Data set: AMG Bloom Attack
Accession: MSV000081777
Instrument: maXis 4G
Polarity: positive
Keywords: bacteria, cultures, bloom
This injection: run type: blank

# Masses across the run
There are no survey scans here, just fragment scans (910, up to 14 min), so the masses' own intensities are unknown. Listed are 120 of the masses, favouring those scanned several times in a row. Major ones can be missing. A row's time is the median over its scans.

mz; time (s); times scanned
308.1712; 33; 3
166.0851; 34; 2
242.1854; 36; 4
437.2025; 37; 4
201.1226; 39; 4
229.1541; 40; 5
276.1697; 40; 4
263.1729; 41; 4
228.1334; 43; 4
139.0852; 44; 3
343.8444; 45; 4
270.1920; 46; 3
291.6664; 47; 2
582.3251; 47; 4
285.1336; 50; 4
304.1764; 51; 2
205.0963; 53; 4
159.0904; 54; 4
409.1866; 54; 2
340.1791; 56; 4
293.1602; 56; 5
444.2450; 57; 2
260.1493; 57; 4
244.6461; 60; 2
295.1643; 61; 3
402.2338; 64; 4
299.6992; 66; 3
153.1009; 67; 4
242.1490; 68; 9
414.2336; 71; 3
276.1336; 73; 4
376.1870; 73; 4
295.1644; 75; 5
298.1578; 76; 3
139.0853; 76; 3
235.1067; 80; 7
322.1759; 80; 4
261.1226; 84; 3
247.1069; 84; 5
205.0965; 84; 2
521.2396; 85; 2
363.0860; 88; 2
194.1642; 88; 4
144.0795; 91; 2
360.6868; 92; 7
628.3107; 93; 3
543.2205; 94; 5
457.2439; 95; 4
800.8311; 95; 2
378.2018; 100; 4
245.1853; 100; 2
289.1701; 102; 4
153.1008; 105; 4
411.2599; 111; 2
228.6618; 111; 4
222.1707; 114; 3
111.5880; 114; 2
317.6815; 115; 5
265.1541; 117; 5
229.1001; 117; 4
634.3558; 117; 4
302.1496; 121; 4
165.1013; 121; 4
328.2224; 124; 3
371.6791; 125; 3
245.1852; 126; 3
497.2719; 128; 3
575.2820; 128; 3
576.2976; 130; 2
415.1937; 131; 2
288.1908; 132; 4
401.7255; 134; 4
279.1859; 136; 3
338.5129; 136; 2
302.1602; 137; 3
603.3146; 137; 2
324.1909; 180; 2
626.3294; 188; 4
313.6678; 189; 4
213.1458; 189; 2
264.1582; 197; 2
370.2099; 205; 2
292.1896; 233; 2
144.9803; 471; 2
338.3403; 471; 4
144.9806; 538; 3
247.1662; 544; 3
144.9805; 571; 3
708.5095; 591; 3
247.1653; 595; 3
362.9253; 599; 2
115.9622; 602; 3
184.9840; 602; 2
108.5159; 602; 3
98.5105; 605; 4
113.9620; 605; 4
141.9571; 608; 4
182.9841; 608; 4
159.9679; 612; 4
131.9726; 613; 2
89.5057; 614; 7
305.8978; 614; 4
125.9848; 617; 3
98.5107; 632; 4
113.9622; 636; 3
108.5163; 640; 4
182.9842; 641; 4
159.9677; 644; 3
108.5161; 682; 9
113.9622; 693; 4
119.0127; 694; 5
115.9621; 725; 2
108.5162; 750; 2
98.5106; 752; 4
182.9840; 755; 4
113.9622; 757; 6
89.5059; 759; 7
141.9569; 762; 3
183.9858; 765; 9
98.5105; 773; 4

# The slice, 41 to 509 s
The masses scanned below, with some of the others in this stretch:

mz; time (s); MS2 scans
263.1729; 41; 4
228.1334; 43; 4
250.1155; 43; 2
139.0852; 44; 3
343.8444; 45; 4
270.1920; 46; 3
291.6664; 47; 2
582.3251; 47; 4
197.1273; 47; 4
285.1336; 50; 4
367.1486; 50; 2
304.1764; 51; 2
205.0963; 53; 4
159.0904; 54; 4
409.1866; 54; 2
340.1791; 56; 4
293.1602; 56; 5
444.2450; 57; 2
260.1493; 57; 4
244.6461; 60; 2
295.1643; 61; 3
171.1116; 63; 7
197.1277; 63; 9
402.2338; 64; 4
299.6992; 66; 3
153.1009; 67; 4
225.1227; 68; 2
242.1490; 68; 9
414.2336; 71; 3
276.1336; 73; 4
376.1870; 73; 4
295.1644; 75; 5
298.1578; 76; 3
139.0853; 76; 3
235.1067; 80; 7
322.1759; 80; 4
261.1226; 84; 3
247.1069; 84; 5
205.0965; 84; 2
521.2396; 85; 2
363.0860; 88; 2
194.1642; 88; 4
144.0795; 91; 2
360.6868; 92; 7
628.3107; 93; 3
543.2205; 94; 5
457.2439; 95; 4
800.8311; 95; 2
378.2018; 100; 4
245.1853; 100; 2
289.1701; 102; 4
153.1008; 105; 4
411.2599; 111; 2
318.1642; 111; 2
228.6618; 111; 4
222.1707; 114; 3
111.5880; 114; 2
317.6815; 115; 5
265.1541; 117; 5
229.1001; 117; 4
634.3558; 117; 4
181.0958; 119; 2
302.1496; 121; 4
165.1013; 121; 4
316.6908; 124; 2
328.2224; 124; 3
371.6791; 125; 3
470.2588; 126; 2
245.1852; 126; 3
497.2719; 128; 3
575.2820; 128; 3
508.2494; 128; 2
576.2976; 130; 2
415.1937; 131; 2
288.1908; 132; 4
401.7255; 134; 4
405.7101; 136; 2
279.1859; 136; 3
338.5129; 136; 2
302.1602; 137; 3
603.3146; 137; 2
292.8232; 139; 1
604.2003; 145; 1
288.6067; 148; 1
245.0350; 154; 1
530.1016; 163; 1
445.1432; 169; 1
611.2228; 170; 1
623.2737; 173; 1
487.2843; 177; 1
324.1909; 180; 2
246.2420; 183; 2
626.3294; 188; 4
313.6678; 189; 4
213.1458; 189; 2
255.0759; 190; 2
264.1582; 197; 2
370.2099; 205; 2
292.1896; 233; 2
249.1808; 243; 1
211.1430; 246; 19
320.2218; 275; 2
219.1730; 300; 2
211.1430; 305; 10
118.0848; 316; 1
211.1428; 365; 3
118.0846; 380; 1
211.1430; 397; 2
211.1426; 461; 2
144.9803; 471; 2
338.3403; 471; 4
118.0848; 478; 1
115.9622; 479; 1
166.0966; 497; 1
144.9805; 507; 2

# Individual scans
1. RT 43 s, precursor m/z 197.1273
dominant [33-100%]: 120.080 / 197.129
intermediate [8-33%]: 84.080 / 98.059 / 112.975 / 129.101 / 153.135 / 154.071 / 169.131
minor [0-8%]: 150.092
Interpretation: Ion formula C10H17N2O2+; adduct and structure open. This scan alone may not settle the call.
Peaks: 84.080 C5H10N+; 98.059 C5H8NO+; 120.080 C8H10N+; 129.101 C6H13N2O+; 150.092 C9H12NO+; 169.131 C9H17N2O+; 197.129 precursor

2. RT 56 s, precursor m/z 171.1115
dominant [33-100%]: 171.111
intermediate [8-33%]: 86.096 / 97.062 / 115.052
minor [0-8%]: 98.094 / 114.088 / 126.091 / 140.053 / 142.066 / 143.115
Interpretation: Ion formula C8H15N2O2+; adduct and structure open. This scan alone may not settle the call.

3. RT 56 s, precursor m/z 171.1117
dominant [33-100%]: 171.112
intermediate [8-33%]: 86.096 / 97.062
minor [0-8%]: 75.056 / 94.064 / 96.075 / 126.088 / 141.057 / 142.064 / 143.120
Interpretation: Ion formula C8H15N2O2+; adduct and structure open. This scan alone may not settle the call.

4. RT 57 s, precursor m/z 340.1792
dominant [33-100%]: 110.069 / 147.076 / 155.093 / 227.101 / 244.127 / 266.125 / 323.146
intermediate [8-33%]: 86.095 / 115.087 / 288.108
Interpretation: Ion formula probably C18H22N5O2+. This scan alone may not settle the call. Much of the strong signal is not assigned to this ion.

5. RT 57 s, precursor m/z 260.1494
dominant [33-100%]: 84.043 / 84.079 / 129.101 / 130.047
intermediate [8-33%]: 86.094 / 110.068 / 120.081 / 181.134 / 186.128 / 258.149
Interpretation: By mass alone: 120.081 C8H10N+, 84.079 C5H10N+. Commonly read as 120.081 (phenylalanine immonium), 84.079 (lysine or pipecolate immonium), though other structures fit. No formula scored well. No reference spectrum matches.

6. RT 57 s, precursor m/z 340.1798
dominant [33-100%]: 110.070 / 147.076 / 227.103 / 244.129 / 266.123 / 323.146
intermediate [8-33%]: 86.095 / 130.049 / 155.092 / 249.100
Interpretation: Tentatively Alogliptin, Cn1c(=O)cc(N2CCCC(N)C2)n(Cc2ccccc2C#N)c1=O or a related isomer (C18H21N5O2, [M+H]+). This scan alone may not settle the call.
Peaks: 86.095 C5H12N+; 110.070 C5H8N3+; 155.092 C6H11N4O+; 323.146 C18H19N4O2+
Chance of each structure for C18H21N5O2 [M+H]+: Alogliptin, Cn1c(=O)cc(N2CCCC(N)C2)n(Cc2ccccc2C#N)c1=O 0.34; something else 0.66

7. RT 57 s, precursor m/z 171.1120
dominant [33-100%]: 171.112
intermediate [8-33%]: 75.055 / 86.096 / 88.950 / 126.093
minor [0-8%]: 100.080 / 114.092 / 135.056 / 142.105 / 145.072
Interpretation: Ion formula C8H15N2O2+; adduct and structure open. This scan alone may not settle the call.

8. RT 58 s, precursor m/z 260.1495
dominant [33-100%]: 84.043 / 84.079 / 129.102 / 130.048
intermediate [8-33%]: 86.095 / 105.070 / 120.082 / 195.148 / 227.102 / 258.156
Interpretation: Ion formula probably C12H22NO5+. The call may need more than this one scan.
Peaks: 84.043 C4H6NO+; 84.079 C5H10N+; 86.095 C5H12N+; 105.070 C8H9+; 120.082 C8H10N+; 130.048 C5H8NO3+

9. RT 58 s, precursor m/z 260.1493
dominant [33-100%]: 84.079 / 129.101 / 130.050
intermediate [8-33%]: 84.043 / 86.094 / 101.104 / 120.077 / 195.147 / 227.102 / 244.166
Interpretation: Ion formula probably C12H22NO5+. The call may need more than this one scan.

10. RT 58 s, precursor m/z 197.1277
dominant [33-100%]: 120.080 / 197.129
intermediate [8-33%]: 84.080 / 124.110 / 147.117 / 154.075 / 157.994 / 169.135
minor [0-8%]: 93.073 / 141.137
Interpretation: Ion formula probably C10H17N2O2+.
Peaks: 84.080 C5H10N+; 120.080 C8H10N+; 124.110 C8H14N+; 141.137 C8H17N2+; 169.135 C9H17N2O+; 197.129 precursor

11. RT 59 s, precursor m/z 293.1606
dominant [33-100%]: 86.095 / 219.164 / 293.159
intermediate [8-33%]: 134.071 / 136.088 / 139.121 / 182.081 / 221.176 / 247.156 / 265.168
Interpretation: Ion formula C14H21N4O3+; adduct and structure open. Class: Carboxylic acids and derivatives. This scan alone may not settle the call.
Peaks: 86.095 C5H12N+; 134.071 C7H8N3+; 182.081 C9H12NO3+; 221.176 C12H21N4+; 247.156 C13H19N4O+; 265.168 C13H21N4O2+; 293.159 precursor

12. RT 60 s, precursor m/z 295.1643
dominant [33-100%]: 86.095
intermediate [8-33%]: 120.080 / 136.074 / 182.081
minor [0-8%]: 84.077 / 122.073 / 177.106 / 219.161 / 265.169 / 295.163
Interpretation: Tentatively H-Leu-Tyr-OH, CC(C)CC(N)C(=O)NC(Cc1ccc(O)cc1)C(=O)O or a related isomer (C15H22N2O4, [M+H]+).
Peaks: 86.095 C5H12N+; 120.080 C8H10N+; 136.074 C8H10NO+; 182.081 C9H12NO3+

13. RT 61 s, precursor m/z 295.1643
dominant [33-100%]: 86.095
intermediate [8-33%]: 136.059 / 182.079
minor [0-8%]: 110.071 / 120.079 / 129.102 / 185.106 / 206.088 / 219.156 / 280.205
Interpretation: [M+H]+ of C15H22N2O4; probably H-Leu-Tyr-OH, CC(C)CC(N)C(=O)NC(Cc1ccc(O)cc1)C(=O)O or a near isomer.
Peaks: 86.095 C5H12N+; 120.079 C8H10N+; 129.102 C6H13N2O+; 136.059 C4H10NO4+; 182.079 C9H12NO3+
Chance of each structure for C15H22N2O4 [M+H]+: H-Leu-Tyr-OH, CC(C)CC(N)C(=O)NC(Cc1ccc(O)cc1)C(=O)O 0.24; Ile-Tyr, CCC(C)C(N)C(=O)NC(Cc1ccc(O)cc1)C(=O)O 0.13; something else 0.63

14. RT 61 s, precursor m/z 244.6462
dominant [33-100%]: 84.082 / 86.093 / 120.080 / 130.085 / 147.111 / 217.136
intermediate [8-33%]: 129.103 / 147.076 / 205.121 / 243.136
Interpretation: No formula scored well. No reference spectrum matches.

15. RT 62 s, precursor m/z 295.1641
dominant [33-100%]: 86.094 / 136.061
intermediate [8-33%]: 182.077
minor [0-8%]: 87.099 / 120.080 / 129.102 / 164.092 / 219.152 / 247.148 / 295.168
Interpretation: Ion formula C15H23N2O4+; adduct and structure open. This scan alone may not settle the call. Much of the strong signal is not assigned to this ion.

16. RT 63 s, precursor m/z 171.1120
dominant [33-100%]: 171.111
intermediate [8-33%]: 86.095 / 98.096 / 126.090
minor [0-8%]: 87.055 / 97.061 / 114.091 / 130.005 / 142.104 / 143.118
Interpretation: Ion C8H15N2O2+, likely [M+H]+ of C8H14N2O2; structure open.
Peaks: 86.095 C5H12N+; 87.055 C3H7N2O+; 98.096 C6H12N+; 114.091 C6H12NO+; 126.090 C7H12NO+; 143.118 C7H15N2O+; 171.111 precursor
Chance of each structure for C8H14N2O2 [M+H]+: Levetiracetam, CCC(C(N)=O)N1CCCC1=O 0.34; 2-methyl-5-propan-2-yl-2,5-dihydropyrazine-3,6-diol, CC1N=C(O)C(C(C)C)N=C1O 0.19; 3-butylpiperazine-2,5-dione, CCCCC1NC(=O)CNC1=O 0.04; something else 0.43

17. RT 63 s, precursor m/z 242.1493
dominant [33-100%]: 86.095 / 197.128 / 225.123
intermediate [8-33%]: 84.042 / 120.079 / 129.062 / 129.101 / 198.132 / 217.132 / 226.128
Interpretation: Tentatively CC(C)CC1NC(=O)C(CCC(N)=O)NC1=O or a related isomer (C11H19N3O3, [M+H]+).
Peaks: 86.095 C5H12N+; 120.079 C8H10N+; 129.101 C6H13N2O+; 197.128 C10H17N2O2+; 225.123 C11H17N2O3+

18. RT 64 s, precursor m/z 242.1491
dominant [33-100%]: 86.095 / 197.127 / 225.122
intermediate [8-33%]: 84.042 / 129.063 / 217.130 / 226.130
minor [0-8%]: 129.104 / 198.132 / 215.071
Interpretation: Tentatively CC(C)CC1NC(=O)C(CCC(N)=O)NC1=O or a related isomer (C11H19N3O3, [M+H]+). Class: Carboxylic acids and derivatives.
Peaks: 86.095 C5H12N+; 197.127 C10H17N2O2+; 225.122 C11H17N2O3+

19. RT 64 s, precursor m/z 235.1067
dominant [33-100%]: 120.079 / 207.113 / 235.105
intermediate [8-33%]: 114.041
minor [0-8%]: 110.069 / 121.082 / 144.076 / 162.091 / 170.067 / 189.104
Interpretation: Ion C12H15N2O3+, likely [M+H]+ of C12H14N2O3; structure open.
Peaks: 120.079 C8H10N+; 162.091 C10H12NO+; 207.113 C11H15N2O2+; 235.105 precursor
Chance of each structure for C12H14N2O3 [M+H]+: CYCLO(-PHE-SER), O=C1NC(Cc2ccccc2)C(=O)NC1CO 0.34; NC1C(=O)NC(Cc2ccccc2)COC1=O (in silico) 0.03; something else 0.63

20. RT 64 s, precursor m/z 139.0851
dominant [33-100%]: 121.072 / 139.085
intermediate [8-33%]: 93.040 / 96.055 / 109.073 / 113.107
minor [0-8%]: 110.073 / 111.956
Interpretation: Ion formula C7H11N2O+; adduct and structure open. This scan alone may not settle the call.

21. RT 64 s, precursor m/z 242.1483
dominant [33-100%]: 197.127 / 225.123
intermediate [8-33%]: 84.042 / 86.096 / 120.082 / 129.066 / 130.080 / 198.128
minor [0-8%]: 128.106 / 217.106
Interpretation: Tentatively CC(C)CC1NC(=O)C(CCC(N)=O)NC1=O or a related isomer (C11H19N3O3, [M+H]+).
Peaks: 86.096 C5H12N+; 120.082 C8H10N+; 128.106 C7H14NO+; 129.066 C5H9N2O2+; 197.127 C10H17N2O2+; 225.123 C11H17N2O3+

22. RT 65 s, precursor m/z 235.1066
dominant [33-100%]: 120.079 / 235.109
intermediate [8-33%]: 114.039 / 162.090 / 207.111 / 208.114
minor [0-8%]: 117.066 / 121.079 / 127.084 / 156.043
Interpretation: Ion formula C12H15N2O3+; adduct and structure open.

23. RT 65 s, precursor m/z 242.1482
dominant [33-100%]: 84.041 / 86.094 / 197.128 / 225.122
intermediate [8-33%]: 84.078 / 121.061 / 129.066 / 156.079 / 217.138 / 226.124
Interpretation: Tentatively CC(C)CC1NC(=O)C(CCC(N)=O)NC1=O or a related isomer (C11H19N3O3, [M+H]+). Class: Carboxylic acids and derivatives. This scan alone may not settle the call.
Peaks: 121.061 C3H9N2O3+; 129.066 C5H9N2O2+; 197.128 C10H17N2O2+; 225.122 C11H17N2O3+

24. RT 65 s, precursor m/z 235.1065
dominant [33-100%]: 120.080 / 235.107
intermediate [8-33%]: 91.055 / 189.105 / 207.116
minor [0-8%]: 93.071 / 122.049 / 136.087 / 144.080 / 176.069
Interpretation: Tentatively CYCLO(-PHE-SER), O=C1NC(Cc2ccccc2)C(=O)NC1CO or a related isomer (C12H14N2O3, [M+H]+). This scan alone may not settle the call.
Peaks: 91.055 C7H7+; 93.071 C7H9+; 120.080 C8H10N+; 144.080 C10H10N+; 176.069 C10H10NO2+; 235.107 precursor

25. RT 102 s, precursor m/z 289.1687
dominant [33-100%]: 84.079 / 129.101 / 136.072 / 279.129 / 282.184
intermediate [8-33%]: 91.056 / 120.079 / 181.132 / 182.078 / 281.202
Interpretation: By mass alone: 84.079 C5H10N+. Commonly read as 84.079 (lysine or pipecolate immonium), though other structures fit. No formula scored well. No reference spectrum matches.

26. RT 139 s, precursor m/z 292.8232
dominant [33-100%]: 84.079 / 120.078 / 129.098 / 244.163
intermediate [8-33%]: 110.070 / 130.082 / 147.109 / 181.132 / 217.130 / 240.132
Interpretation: No formula scored well. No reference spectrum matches.

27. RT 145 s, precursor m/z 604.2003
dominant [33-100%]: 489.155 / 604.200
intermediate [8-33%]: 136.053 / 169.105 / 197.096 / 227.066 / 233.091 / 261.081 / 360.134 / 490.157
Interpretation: Candidate ion formulas, none certain: C27H35NNaO13+ 0.14. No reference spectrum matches.

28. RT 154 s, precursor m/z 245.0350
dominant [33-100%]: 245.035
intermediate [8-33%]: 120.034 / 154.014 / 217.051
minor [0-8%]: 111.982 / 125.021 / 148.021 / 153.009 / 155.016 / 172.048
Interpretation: Likely calcium adduct ion: CaC9H12NO3Na+.

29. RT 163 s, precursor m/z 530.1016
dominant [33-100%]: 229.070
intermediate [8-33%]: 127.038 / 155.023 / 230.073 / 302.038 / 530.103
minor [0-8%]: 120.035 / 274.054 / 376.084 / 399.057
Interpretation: Candidate ion formulas, none certain: C27H20N3O7S+ 0.10. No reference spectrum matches.

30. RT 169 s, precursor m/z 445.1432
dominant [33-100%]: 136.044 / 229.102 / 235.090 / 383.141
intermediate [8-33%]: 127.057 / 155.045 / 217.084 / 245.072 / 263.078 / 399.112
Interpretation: Candidate ion formulas, none certain: C22H25N2O6S+ 0.23. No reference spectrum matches.

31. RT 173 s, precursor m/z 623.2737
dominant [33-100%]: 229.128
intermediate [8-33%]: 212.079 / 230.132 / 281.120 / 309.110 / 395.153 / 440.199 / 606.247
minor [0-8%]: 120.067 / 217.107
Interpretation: Losses from the precursor: NH3 to 606.247. Candidate ion formulas, none certain: C25H43N4O14+ 0.21. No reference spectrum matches.

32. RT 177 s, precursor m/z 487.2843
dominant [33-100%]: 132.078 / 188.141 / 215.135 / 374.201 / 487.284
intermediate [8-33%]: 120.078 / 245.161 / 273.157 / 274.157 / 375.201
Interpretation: Candidate ion formulas, none certain: C24H43N2O6S+ 0.25. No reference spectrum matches.

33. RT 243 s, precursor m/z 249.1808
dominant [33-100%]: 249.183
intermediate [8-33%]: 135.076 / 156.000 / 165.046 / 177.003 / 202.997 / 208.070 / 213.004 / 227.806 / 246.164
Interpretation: Ion formula probably C14H26NaO2+. This ion alone may not settle the call.

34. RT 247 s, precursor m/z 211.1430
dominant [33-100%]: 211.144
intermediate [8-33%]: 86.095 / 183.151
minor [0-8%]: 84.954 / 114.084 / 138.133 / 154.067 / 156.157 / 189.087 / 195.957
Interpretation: Ion formula C11H19N2O2+; adduct and structure open. This scan alone may not settle the call.

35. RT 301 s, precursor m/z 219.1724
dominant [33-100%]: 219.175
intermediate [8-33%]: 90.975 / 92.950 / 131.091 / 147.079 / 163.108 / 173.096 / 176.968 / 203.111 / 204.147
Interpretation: Ion formula probably C15H23O+. This scan alone may not settle the call.

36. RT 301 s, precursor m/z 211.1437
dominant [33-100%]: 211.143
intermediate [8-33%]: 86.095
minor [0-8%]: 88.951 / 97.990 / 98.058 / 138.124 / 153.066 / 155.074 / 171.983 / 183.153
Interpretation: Ion formula C11H19N2O2+; adduct and structure open. This scan alone may not settle the call.

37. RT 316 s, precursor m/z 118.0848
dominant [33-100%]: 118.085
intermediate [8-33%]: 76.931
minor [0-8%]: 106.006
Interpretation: Likely inorganic or metal-containing ion. This scan alone may not settle the call.

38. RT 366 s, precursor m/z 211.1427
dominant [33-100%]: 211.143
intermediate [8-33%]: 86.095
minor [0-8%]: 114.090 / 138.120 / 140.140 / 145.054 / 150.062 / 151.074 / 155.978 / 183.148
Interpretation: Ion formula C11H19N2O2+; adduct and structure open. This scan alone may not settle the call.

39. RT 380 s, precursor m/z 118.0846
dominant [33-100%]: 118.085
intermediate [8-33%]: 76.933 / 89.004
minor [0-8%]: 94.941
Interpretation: Likely inorganic or metal-containing ion. This scan alone may not settle the call.

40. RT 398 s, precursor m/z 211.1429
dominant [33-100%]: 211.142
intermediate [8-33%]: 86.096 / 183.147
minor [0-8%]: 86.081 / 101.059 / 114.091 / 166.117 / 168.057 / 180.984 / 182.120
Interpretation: Ion C11H19N2O2+, likely [M+H]+ of C11H18N2O2; structure open.
Peaks: 86.096 C5H12N+; 101.059 C5H9O2+; 114.091 C6H12NO+; 183.147 C10H19N2O+; 211.142 precursor
Chance of each structure for C11H18N2O2 [M+H]+: Cyclo(proline-leucine), CC(C)CC1NC(=O)C2CCCN2C1=O 0.34; CCCCC1NC(=O)C2CCCN2C1=O 0.06; something else 0.60

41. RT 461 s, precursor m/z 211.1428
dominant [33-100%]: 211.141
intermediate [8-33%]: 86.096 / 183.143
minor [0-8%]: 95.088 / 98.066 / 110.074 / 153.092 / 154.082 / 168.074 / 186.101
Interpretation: Ion formula C11H19N2O2+; adduct and structure open. This scan alone may not settle the call.

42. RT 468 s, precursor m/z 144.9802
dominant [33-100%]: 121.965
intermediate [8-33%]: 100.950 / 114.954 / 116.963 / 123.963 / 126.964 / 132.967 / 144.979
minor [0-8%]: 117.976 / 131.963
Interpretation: Ion formula probably C2H7ClO3P+. This scan alone may not settle the call. Much of the strong signal is not assigned to this ion.

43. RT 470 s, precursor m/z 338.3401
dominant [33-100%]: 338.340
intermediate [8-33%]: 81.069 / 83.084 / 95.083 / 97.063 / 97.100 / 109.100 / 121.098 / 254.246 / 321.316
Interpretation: A weak lead: FA 22:1 amide, C22H43NO, [M+H]+.
Peaks: 81.069 C6H9+; 83.084 C6H11+; 97.063 C6H9O+; 97.100 C7H13+; 109.100 C8H13+; 254.246 C16H32NO+; 321.316 C22H41O+; 338.340 precursor

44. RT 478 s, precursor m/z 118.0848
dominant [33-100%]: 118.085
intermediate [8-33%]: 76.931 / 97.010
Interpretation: Likely inorganic or metal-containing ion. This scan alone may not settle the call.

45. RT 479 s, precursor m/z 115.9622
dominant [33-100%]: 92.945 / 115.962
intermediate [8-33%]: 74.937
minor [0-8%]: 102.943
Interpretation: Likely inorganic or metal-containing ion. This scan alone may not settle the call.

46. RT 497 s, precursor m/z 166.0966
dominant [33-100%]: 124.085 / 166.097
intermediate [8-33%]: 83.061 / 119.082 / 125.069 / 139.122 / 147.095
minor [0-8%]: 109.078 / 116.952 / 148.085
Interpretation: Ion C8H12N3O+, likely [M+H]+ of C8H11N3O; structure open.
Peaks: 83.061 C4H7N2+; 124.085 C6H10N3+; 125.069 C6H9N2O+; 148.085 C8H10N3+; 166.097 precursor
Chance of each structure for C8H11N3O [M+H]+: CC(=O)Nc1ccc(C)c(N)n1 (in silico) 0.08; CC(=O)Nc1cc(C)cc(N)n1 (in silico) 0.04; CC(=O)Nc1nc(N)ccc1C (in silico) 0.03; something else 0.85

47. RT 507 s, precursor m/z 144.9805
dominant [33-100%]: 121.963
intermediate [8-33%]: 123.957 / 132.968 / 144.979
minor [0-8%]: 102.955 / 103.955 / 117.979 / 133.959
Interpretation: Ion formula probably C2H7ClO3P+. This scan alone may not settle the call. Much of the strong signal is not assigned to this ion.

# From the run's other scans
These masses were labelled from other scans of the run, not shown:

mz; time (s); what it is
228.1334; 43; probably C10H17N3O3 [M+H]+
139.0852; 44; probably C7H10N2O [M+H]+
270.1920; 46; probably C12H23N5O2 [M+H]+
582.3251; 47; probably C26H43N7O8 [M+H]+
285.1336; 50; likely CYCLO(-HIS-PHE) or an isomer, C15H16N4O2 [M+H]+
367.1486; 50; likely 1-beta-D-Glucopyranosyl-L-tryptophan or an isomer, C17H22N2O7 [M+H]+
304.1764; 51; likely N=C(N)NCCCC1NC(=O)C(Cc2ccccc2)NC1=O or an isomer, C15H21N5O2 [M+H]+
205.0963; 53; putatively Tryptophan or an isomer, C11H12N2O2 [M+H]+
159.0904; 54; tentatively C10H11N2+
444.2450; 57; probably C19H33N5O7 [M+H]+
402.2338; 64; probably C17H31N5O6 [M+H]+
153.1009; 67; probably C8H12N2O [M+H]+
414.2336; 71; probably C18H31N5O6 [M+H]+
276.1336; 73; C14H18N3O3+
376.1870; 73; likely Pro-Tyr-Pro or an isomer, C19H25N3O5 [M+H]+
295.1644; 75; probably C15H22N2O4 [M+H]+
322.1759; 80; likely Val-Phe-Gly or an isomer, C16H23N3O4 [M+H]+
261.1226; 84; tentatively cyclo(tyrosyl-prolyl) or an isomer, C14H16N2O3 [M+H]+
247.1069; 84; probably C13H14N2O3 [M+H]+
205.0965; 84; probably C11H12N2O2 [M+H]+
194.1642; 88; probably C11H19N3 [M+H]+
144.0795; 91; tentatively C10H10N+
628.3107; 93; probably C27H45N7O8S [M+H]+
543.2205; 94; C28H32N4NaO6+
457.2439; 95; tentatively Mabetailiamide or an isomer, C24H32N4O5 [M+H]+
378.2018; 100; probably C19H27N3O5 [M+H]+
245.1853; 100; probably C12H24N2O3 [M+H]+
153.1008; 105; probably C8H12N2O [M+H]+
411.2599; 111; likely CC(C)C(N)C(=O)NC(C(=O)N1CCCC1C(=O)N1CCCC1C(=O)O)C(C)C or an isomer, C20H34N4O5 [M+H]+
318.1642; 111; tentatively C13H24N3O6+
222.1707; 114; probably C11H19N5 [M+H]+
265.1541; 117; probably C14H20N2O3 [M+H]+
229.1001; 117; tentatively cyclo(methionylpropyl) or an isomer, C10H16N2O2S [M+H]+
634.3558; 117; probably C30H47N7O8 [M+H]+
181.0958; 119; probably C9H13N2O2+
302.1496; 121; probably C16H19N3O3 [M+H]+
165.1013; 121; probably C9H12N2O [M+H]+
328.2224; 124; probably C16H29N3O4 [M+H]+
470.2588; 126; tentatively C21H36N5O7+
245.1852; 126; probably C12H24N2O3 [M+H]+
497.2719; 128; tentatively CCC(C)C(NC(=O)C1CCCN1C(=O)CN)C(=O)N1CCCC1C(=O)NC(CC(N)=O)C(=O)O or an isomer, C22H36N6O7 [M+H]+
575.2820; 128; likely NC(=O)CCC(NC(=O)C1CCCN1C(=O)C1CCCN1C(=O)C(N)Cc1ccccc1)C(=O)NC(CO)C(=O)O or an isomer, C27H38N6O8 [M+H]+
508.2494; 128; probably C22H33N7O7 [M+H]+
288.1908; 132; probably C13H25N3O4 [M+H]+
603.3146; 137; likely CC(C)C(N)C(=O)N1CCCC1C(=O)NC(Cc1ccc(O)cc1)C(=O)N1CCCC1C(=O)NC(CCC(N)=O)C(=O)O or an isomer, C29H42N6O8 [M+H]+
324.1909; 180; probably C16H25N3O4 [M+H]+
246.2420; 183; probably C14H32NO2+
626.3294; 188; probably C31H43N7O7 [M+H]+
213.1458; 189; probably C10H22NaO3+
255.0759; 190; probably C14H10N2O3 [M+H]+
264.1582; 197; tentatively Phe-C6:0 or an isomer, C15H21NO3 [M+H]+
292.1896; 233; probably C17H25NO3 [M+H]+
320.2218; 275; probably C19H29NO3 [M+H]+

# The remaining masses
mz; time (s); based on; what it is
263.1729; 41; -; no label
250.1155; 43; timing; probably [M+Na]+ of the molecule that gives 228.1334 (C10H17N3O3)
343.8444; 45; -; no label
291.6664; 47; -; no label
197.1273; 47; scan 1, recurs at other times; probably C10H17N2O2+ (perhaps background, or a peak's tail)
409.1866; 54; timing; probably [2M+H]+ of the molecule that gives 205.0963 (putatively Tryptophan or an isomer)
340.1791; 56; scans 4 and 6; tentatively Alogliptin or an isomer, C18H21N5O2 [M+H]+
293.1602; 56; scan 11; probably C14H21N4O3+
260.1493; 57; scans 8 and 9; tentatively C12H22NO5+
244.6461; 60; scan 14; no label
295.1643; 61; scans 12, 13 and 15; likely H-Leu-Tyr-OH or an isomer, C15H22N2O4 [M+H]+
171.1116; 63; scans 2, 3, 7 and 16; probably C8H14N2O2 [M+H]+
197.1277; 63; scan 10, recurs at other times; tentatively C10H17N2O2+ (perhaps background, or a peak's tail)
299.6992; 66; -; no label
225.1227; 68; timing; probably [M+H-NH3]+ of the molecule that gives 242.1490 (tentatively CC(C)CC1NC(=O)C(CCC(N)=O)NC1=O or an isomer)
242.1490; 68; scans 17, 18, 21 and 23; tentatively CC(C)CC1NC(=O)C(CCC(N)=O)NC1=O or an isomer, C11H19N3O3 [M+H]+
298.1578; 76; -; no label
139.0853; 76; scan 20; probably C7H11N2O+
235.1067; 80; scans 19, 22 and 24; tentatively CYCLO(-PHE-SER) or an isomer, C12H14N2O3 [M+H]+
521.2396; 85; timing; probably [2M+H]+ of the molecule that gives 261.1226 (tentatively cyclo(tyrosyl-prolyl) or an isomer)
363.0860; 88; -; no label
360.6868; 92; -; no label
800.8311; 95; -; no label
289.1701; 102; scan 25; no label
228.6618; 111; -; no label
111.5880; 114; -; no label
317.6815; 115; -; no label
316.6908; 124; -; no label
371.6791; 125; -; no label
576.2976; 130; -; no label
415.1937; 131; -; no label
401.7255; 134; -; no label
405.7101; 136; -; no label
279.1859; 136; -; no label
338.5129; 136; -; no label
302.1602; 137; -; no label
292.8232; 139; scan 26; no label
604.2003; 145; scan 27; no label
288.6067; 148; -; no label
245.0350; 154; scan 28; probably a calcium adduct ion
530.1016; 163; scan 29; no label
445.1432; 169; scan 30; no label
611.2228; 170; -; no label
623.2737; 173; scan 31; no label
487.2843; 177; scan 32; no label
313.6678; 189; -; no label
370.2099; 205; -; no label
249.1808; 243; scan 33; tentatively C14H26NaO2+
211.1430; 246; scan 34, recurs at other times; probably C11H19N2O2+ (perhaps background, or a peak's tail)
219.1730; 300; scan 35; tentatively C15H23O+
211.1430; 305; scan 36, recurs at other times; probably C11H19N2O2+ (perhaps background, or a peak's tail)
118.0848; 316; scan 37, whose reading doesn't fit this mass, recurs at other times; no label (perhaps background, or a peak's tail)
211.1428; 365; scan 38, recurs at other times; probably C11H19N2O2+ (perhaps background, or a peak's tail)
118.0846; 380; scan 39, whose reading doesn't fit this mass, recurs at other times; no label (perhaps background, or a peak's tail)
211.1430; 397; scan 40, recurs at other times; probably C11H18N2O2 [M+H]+ (perhaps background, or a peak's tail)
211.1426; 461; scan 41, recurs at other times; probably C11H19N2O2+ (perhaps background, or a peak's tail)
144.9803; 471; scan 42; tentatively C2H7ClO3P+ (the spectrum may be mixed)
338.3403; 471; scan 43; tentatively FA 22:1 amide, C22H43NO [M+H]+, usually a lab contaminant
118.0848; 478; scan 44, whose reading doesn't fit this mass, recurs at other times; no label (perhaps background, or a peak's tail)
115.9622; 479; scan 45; probably an inorganic or metal-containing ion
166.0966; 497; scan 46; probably C8H11N3O [M+H]+
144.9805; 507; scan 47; tentatively C2H7ClO3P+ (the spectrum may be mixed)

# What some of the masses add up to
- At 43 s, 2 masses probably come from one molecule, C10H17N3O3: 228.1334 [M+H]+ and 250.1155 [M+Na]+.
- At 53 s, 2 masses probably come from one molecule, putatively Tryptophan or an isomer (C11H12N2O2): 205.0963 [M+H]+ and 409.1866 [2M+H]+.
- At 68 s, 2 masses probably come from one molecule, tentatively CC(C)CC1NC(=O)C(CCC(N)=O)NC1=O or an isomer (C11H19N3O3): 242.1490 [M+H]+ and 225.1227 [M+H-NH3]+.
- At 84 s, 2 masses probably come from one molecule, tentatively cyclo(tyrosyl-prolyl) or an isomer (C14H16N2O3): 261.1226 [M+H]+ and 521.2396 [2M+H]+.